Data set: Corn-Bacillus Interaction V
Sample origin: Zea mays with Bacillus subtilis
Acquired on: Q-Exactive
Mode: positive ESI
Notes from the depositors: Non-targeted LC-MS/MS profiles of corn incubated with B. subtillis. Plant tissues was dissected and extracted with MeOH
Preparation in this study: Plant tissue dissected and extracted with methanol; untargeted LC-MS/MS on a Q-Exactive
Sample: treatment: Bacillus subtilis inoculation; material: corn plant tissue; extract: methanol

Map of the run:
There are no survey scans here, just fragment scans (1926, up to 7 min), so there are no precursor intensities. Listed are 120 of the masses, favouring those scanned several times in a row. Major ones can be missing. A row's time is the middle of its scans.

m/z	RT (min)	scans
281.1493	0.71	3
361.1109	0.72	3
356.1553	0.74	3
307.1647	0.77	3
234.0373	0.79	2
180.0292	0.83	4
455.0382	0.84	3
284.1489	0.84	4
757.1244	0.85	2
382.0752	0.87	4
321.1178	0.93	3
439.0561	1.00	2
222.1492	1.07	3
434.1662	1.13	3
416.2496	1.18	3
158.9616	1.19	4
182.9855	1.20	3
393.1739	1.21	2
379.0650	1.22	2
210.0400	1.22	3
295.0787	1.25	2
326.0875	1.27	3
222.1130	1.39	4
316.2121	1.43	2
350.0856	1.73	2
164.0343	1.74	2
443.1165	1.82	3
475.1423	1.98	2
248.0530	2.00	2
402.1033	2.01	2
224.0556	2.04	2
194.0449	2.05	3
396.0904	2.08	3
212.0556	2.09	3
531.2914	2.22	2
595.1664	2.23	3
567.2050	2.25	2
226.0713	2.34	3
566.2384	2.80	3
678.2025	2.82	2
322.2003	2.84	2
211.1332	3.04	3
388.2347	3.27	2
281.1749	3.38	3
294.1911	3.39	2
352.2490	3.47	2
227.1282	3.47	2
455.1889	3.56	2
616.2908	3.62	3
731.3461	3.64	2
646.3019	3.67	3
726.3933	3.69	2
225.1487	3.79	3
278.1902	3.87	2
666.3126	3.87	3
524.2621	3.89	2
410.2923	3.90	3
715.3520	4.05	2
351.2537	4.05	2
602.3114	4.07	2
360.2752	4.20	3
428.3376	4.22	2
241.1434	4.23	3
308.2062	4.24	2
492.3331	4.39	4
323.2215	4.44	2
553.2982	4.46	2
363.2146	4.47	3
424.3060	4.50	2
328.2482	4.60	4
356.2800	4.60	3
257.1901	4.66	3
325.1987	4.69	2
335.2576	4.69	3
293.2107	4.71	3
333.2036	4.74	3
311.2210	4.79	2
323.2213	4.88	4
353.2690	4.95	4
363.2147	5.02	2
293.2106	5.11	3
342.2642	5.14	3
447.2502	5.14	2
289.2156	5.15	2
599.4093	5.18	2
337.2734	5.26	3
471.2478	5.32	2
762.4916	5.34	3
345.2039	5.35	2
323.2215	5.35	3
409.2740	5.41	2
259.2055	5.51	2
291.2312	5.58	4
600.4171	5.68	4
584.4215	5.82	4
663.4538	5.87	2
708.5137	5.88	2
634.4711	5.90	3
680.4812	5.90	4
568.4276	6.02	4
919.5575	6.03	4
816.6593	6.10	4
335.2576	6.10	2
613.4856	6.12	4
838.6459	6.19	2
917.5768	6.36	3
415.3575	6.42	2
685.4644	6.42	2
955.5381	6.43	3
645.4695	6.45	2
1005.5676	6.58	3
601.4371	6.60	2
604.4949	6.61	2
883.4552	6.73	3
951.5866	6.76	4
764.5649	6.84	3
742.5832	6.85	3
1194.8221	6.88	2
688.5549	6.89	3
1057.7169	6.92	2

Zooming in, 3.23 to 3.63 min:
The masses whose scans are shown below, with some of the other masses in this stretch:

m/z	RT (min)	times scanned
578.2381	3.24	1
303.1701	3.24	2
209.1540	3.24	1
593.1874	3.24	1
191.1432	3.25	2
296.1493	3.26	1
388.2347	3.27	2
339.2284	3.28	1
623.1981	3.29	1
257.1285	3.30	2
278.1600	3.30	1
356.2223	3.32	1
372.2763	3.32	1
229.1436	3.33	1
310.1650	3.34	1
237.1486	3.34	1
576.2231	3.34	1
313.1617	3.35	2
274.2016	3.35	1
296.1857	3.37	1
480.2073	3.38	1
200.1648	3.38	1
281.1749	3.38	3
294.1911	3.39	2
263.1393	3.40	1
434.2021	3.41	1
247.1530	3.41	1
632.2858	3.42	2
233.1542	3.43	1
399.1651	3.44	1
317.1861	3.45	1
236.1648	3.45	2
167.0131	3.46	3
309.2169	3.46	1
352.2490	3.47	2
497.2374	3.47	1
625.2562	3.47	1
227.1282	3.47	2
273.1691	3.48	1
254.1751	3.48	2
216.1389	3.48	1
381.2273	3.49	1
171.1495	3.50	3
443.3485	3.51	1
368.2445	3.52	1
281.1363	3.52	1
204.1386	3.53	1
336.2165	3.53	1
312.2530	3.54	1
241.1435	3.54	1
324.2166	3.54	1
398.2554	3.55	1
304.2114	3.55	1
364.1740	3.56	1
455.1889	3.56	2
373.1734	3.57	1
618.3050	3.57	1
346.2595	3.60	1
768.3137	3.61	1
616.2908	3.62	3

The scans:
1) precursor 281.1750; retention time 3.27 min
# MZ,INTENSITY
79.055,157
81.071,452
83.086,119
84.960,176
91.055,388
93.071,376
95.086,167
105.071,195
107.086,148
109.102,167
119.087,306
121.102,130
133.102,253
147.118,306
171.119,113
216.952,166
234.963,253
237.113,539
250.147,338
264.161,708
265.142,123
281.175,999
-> Ion C16H25O4+, likely [M+H]+ of C16H24O4; structure open.

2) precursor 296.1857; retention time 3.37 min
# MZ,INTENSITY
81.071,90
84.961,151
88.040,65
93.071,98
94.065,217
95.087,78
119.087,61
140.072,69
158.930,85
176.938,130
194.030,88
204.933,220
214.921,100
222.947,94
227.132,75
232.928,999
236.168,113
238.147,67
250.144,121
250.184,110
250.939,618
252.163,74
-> Neutral losses: C2H6O to 250.144. Low-mass fragments fit 94.065 C6H8N+, 93.071 C7H9+, 88.040 C3H6NO2+, 81.071 C6H9+.

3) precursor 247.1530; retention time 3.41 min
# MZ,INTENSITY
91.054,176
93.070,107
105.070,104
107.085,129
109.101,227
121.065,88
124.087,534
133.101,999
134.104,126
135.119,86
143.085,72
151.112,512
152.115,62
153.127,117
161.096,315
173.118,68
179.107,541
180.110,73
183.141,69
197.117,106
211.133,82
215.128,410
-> Ion C12H23O5+, likely [M+H]+ of C12H22O5; structure open. (p = 0.99).
Annotated peaks: 91.054 C7H7+; 93.070 C7H9+; 105.070 C8H9+; 107.085 C8H11+; 109.101 C8H13+; 121.065 C8H9O+; 143.085 C11H11+; 151.112 C10H15O+; 153.127 C10H17O+ (loss of C2H6O4); 161.096 C11H13O+; 173.118 C9H17O3+ (loss of C3H6O2); 179.107 C11H15O2+; 197.117 C11H17O3+; 211.133 C12H19O3+ (loss of 2 H2O); 215.128 C11H19O4+ (loss of CH4O)
Ranked candidates for C12H22O5 [M+H]+: COC(=O)CC(O)CCCCCCCC(=O)O (in silico), p=0.06; 3-hydroxydodecanedioic acid, O=C(O)CCCCCCCCC(O)CC(=O)O, p=0.05; none of these, p=0.89

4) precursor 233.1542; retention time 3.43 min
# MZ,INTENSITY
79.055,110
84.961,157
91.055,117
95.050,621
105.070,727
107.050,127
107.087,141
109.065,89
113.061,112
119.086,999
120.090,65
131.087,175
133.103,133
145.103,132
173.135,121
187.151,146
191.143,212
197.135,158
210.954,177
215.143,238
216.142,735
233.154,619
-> The ion is C15H21O2+. (p = 0.99).
Annotated peaks: 79.055 C6H7+; 95.050 C6H7O+; 105.070 C8H9+; 107.050 C7H7O+; 109.065 C7H9O+; 119.086 C9H11+; 191.143 C13H19O+ (loss of C2H2O); 215.143 C15H19O+ (loss of H2O); 233.154 C15H21O2+ (precursor)

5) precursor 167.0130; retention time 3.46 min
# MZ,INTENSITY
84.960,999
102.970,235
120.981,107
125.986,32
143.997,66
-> Likely inorganic or metal-containing ion. (p = 0.80)

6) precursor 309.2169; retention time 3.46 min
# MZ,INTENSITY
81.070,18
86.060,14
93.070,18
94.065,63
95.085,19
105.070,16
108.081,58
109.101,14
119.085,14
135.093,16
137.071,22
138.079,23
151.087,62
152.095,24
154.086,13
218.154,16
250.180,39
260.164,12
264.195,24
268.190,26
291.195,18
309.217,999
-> Neutral losses: CH3NO to 264.195, C3H9NO2 to 218.154. Tentative formulas, best first: C17H29N2O3+, score 0.52. The first would be C17H28N2O3 as [M+H]+. Under C17H29N2O3+: fragment formulas: 268.190 C15H26NO3+, 264.195 C16H26NO2+, 260.164 C16H22NO2+, 250.180 C15H24NO2+, 218.154 C14H20NO+, 154.086 C8H12NO2+, 151.087 C8H11N2O+, 137.071 C7H9N2O+, 119.085 C9H11+, 109.101 C8H13+, 108.081 C7H10N+, 105.070 C8H9+, 95.085 C7H11+, 94.065 C6H8N+, 93.070 C7H9+, 86.060 C4H8NO+, 81.070 C6H9+.

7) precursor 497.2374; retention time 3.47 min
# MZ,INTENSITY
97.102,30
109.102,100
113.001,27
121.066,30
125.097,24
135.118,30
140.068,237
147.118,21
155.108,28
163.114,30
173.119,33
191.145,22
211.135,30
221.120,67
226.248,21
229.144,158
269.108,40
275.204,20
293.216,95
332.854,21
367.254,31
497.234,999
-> Low-mass fragments fit 97.102 C7H13+.

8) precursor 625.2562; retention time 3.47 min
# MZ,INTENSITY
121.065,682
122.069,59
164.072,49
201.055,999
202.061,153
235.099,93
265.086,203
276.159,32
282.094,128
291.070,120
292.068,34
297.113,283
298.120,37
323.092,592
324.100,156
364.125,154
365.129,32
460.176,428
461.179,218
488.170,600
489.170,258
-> Tentatively Cannabisin D, COc1cc(C2c3cc(O)c(OC)cc3C=C(C(=O)NCCc3ccc(O)cc3)C2C(=O)NCCc2ccc(O)cc2)ccc1O or a related isomer (C36H36N2O8, [M+H]+). (p = 0.51).
Annotated peaks: 121.065 C8H9O+; 201.055 C12H9O3+; 265.086 C17H13O3+; 297.113 C18H17O4+; 323.092 C19H15O5+; 324.100 C19H16O5+•; 364.125 C17H20N2O7+•; 460.176 C27H26NO6+; 461.179 C34H23NO+•; 488.170 C28H26NO7+; 489.170 C32H25O5+
Ranked candidates for C36H36N2O8 [M+H]+: Cannabisin D, COc1cc(C2c3cc(O)c(OC)cc3C=C(C(=O)NCCc3ccc(O)cc3)C2C(=O)NCCc2ccc(O)cc2)ccc1O, p=0.32; COc1cc(C2c3cc(O)c(OC)cc3C(=CC(=O)NCCc3ccc(O)cc3)C2C(=O)NCCc2ccc(O)cc2)ccc1O, p=0.08; Grossamide or its isomer, COc1cc(C2Oc3c(OC)cc(C=CC(=O)NCCc4ccc(O)cc4)cc3C2C(=O)NCCc2ccc(O)cc2)ccc1O, p=0.06; Heliotropamide, COc1cc(C=C2C(=O)N(CCc3ccc(O)cc3)C(c3ccc(O)c(OC)c3)C2C(=O)NCCc2ccc(O)cc2)ccc1O, p=0.03; COc1cc(C=C(C(=O)NCCc2ccc(O)cc2)C(=Cc2ccc(O)c(OC)c2)C(=O)NCCc2ccc(O)cc2)ccc1O, p=0.03; none of these, p=0.48

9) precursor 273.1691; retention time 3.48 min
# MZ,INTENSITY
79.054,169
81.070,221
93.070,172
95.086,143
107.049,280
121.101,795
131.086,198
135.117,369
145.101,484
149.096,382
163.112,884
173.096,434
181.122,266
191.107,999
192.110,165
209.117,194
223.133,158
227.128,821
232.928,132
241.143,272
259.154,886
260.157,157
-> Ion C14H25O5+, likely [M+H]+ of C14H24O5; structure open. (p = 0.81).
Annotated peaks: 79.054 C6H7+; 81.070 C6H9+; 93.070 C7H9+; 95.086 C7H11+; 107.049 C7H7O+; 131.086 C10H11+; 135.117 C10H15+; 145.101 C11H13+; 149.096 C10H13O+; 163.112 C11H15O+; 173.096 C12H13O+; 181.122 C11H17O2+ (loss of C3H8O3); 191.107 C12H15O2+; 209.117 C12H17O3+; 223.133 C13H19O3+; 227.128 C12H19O4+ (loss of C2H6O); 241.143 C13H21O4+ (loss of CH4O); 259.154 C13H23O5+ (loss of CH2)

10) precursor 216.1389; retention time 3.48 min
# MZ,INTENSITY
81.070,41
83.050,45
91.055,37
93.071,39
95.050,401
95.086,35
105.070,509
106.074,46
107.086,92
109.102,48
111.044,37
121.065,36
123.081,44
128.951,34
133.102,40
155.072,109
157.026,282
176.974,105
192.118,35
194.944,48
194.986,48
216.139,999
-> Ion formula probably C14H18NO+. (p = 0.69).
Annotated peaks: 81.070 C6H9+; 83.050 C5H7O+; 91.055 C7H7+; 93.071 C7H9+; 95.050 C6H7O+; 95.086 C7H11+; 105.070 C8H9+; 107.086 C8H11+; 109.102 C8H13+; 121.065 C8H9O+ (loss of C6H9N); 123.081 C8H11O+ (loss of C6H7N); 216.139 C14H18NO+ (precursor)

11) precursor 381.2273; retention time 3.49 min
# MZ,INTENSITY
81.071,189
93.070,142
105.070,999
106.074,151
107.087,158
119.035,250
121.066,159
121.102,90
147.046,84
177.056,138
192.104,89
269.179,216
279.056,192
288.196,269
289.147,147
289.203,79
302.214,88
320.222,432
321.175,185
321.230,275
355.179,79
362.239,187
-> Low-mass fragments fit 105.070 C8H9+, 93.070 C7H9+, 81.071 C6H9+.

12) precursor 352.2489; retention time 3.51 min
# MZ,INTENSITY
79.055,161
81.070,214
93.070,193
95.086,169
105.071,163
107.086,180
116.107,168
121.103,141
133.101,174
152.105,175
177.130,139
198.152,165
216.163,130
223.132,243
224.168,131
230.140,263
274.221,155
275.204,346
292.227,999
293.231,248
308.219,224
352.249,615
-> The ion is C20H34NO4+. (p = 0.98).
Annotated peaks: 79.055 C6H7+; 81.070 C6H9+; 93.070 C7H9+; 95.086 C7H11+; 107.086 C8H11+; 116.107 C6H14NO+; 223.132 C13H19O3+; 230.140 C11H20NO4+; 292.227 C18H30NO2+ (loss of C2H4O2); 352.249 C20H34NO4+ (precursor)

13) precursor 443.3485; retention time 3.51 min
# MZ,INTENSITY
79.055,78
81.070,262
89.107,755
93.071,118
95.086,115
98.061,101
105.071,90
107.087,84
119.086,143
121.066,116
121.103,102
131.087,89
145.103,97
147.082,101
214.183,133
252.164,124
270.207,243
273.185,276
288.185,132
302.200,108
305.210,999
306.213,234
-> Low-mass fragments fit 119.086 C9H11+, 105.071 C8H9+, 98.061 C5H8NO+, 95.086 C7H11+, 93.071 C7H9+, 89.107 C4H13N2+, 81.070 C6H9+, 79.055 C6H7+.

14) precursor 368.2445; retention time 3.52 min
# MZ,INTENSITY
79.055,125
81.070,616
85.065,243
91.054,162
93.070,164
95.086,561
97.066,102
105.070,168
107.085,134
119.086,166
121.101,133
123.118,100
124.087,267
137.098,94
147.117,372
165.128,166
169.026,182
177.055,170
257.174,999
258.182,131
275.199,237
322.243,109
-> Tentative formulas, best first: C20H34NO5+, score 0.63. Under C20H34NO5+: peaks explained: 275.199 C18H27O2+, 257.174 C14H25O4+, 177.055 C10H9O3+, 165.128 C11H17O+, 147.117 C11H15+, 119.086 C9H11+, 107.085 C8H11+, 105.070 C8H9+, 97.066 C6H9O+, 95.086 C7H11+, 93.070 C7H9+, 91.054 C7H7+, 85.065 C5H9O+, 81.070 C6H9+, 79.055 C6H7+.

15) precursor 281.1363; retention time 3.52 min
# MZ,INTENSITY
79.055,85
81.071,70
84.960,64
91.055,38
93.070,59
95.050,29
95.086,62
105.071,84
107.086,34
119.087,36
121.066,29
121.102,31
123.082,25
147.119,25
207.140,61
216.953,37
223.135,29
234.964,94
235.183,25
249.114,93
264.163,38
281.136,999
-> The ion is C13H22NaO5+. A better scan would help confirm this.

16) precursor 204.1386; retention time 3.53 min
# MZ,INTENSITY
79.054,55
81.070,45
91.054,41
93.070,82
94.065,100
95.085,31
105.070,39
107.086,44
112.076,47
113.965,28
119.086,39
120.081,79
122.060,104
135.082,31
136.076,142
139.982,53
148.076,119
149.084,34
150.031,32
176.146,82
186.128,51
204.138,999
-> Ion formula probably C13H18NO+. Another ion of the same compound would help confirm this. (p = 0.68).
Annotated peaks: 79.054 C6H7+; 81.070 C6H9+; 91.054 C7H7+; 93.070 C7H9+; 94.065 C6H8N+; 95.085 C7H11+; 105.070 C8H9+ (loss of C5H9NO); 107.086 C8H11+ (loss of C5H7NO); 112.076 C6H10NO+ (loss of C7H8); 119.086 C9H11+ (loss of C4H7NO); 120.081 C8H10N+ (loss of C5H8O); 122.060 C7H8NO+ (loss of C6H10); 136.076 C8H10NO+ (loss of C5H8); 148.076 C9H10NO+ (loss of C4H8); 149.084 C9H11NO+•; 186.128 C13H16N+ (loss of H2O); 204.138 C13H18NO+ (precursor)

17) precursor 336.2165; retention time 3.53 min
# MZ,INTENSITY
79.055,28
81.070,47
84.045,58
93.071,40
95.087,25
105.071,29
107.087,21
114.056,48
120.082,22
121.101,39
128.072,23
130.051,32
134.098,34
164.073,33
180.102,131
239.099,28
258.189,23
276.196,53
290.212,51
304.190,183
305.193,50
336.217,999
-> Ion formula probably C19H30NO4+. (p = 0.78).
Annotated peaks: 79.055 C6H7+; 81.070 C6H9+; 84.045 C4H6NO+; 95.087 C7H11+; 180.102 C10H14NO2+; 276.196 C17H26NO2+ (loss of C2H4O2); 290.212 C18H28NO2+ (loss of CH2O2); 304.190 C18H26NO3+ (loss of CH4O); 336.217 C19H30NO4+ (precursor)

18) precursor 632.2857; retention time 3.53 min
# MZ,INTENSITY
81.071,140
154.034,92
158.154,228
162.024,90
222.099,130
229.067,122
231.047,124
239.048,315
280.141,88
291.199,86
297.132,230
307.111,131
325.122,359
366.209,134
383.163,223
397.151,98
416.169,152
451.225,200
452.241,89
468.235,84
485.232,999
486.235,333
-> Low-mass fragments fit 81.071 C6H9+.

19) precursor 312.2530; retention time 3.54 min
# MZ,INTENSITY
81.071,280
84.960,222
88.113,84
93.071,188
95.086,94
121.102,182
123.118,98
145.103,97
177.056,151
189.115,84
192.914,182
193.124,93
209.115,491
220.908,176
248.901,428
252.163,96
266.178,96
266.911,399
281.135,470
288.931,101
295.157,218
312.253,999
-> Ion formula probably C18H34NO3+. A better scan would help confirm this.

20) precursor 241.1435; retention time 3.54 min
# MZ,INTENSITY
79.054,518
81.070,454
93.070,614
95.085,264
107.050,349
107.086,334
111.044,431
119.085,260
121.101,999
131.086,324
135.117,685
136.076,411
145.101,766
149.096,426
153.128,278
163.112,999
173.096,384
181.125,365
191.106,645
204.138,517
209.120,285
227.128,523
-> Ion C13H21O4+, likely [M+H]+ of C13H20O4; structure open. A better scan would help confirm this. (p = 0.84).
Annotated peaks: 79.054 C6H7+; 81.070 C6H9+; 93.070 C7H9+; 95.085 C7H11+; 107.086 C8H11+; 111.044 C6H7O2+; 119.085 C9H11+; 131.086 C10H11+; 135.117 C10H15+; 145.101 C11H13+; 149.096 C10H13O+ (loss of C3H8O3); 153.128 C10H17O+ (loss of C3H4O3); 163.112 C11H15O+ (loss of C2H6O3); 173.096 C12H13O+; 191.106 C12H15O2+; 227.128 C12H19O4+ (loss of CH2)

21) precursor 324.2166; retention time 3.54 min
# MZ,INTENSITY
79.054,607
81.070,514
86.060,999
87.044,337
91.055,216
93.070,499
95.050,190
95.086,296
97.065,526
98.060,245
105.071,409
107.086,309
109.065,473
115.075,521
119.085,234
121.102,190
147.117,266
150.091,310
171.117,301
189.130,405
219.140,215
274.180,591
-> Tentative formulas, best first: C18H30NO4+, score 0.67. Under C18H30NO4+: assigned ions: 274.180 C17H24NO2+, 171.117 C13H15+, 150.091 C9H12NO+, 147.117 C11H15+, 119.085 C9H11+, 115.075 C6H11O2+, 109.065 C7H9O+, 107.086 C8H11+, 98.060 C5H8NO+, 97.065 C6H9O+, 95.086 C7H11+, 95.050 C6H7O+, 93.070 C7H9+, 91.055 C7H7+, 87.044 C4H7O2+, 86.060 C4H8NO+, 81.070 C6H9+, 79.054 C6H7+.

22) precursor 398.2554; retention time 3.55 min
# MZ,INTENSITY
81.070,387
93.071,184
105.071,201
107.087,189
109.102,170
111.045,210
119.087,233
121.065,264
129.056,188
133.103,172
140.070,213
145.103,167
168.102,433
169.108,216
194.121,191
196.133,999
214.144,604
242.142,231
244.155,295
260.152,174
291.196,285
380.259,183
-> Low-mass fragments fit 169.108 C7H13N4O+, 93.071 C7H9+, 81.070 C6H9+.

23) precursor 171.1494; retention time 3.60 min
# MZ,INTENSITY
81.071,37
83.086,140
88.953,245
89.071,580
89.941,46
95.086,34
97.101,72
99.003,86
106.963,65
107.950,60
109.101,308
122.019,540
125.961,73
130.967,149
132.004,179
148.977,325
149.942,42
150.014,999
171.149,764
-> Ion formula probably C9H19N2O+. This spectrum alone may not be enough to confirm it. Much of the strong signal is not assigned to this ion.

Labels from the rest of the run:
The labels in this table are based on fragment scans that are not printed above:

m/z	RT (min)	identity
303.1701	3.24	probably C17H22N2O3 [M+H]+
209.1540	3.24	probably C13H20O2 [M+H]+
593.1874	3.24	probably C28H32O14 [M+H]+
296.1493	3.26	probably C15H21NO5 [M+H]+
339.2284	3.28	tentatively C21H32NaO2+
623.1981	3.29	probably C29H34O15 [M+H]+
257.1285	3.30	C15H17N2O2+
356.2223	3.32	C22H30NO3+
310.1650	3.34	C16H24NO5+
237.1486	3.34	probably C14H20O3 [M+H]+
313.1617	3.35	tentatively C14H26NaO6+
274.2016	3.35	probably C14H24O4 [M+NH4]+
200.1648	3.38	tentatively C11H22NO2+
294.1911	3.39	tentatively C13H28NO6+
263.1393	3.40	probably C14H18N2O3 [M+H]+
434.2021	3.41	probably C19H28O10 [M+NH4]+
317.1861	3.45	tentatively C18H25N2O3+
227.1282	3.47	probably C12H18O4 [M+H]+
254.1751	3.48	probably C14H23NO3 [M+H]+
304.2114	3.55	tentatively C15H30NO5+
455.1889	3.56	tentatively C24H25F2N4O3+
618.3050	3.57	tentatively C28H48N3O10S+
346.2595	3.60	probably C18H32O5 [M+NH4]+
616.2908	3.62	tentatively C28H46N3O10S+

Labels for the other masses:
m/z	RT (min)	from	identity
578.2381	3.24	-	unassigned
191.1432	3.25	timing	probably [M+H-H2O]+ of the molecule that gives 209.1540 (C13H20O2)
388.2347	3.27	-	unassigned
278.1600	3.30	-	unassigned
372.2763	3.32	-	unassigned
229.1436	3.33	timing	probably [M+H-H2O]+ of the molecule that gives 247.1530 (C12H22O5)
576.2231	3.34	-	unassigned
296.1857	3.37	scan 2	unassigned
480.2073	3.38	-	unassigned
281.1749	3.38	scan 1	probably C16H24O4 [M+H]+
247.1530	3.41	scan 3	probably C12H22O5 [M+H]+
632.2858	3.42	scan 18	unassigned
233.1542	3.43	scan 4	C15H21O2+
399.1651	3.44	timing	probably [M+H-H2O]+ of the molecule that gives 434.2021 (C19H28O10)
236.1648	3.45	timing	probably [M+H-H2O]+ of the molecule that gives 254.1751 (C14H23NO3)
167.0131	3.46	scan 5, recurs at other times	probably an inorganic or metal-containing ion (perhaps background, or a peak's tail)
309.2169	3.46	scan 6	unassigned
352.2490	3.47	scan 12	C20H34NO4+
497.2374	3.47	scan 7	unassigned
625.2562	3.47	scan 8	tentatively Cannabisin D or an isomer, C36H36N2O8 [M+H]+
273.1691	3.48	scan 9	probably C14H24O5 [M+H]+
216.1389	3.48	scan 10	tentatively C14H18NO+
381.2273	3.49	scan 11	unassigned
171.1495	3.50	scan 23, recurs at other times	tentatively C9H19N2O+ (the spectrum may be mixed) (perhaps background, or a peak's tail)
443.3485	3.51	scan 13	unassigned
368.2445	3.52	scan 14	unassigned
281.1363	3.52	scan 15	probably C13H22NaO5+
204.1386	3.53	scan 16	tentatively C13H18NO+
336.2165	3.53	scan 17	tentatively C19H30NO4+
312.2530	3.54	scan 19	tentatively C18H34NO3+
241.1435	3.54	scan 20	probably C13H20O4 [M+H]+
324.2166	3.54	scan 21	unassigned
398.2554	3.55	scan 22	unassigned
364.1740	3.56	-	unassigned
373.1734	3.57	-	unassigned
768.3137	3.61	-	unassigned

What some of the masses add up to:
- At 3.24 min, 2 masses probably come from one molecule, C13H20O2: 209.1540 [M+H]+ and 191.1432 [M+H-H2O]+.
- At 3.41 min, 2 masses probably come from one molecule, C19H28O10: 434.2021 [M+NH4]+ and 399.1651 [M+H-H2O]+.
- At 3.41 min, 2 masses probably come from one molecule, C12H22O5: 247.1530 [M+H]+ and 229.1436 [M+H-H2O]+.
- At 3.48 min, 2 masses probably come from one molecule, C14H23NO3: 254.1751 [M+H]+ and 236.1648 [M+H-H2O]+.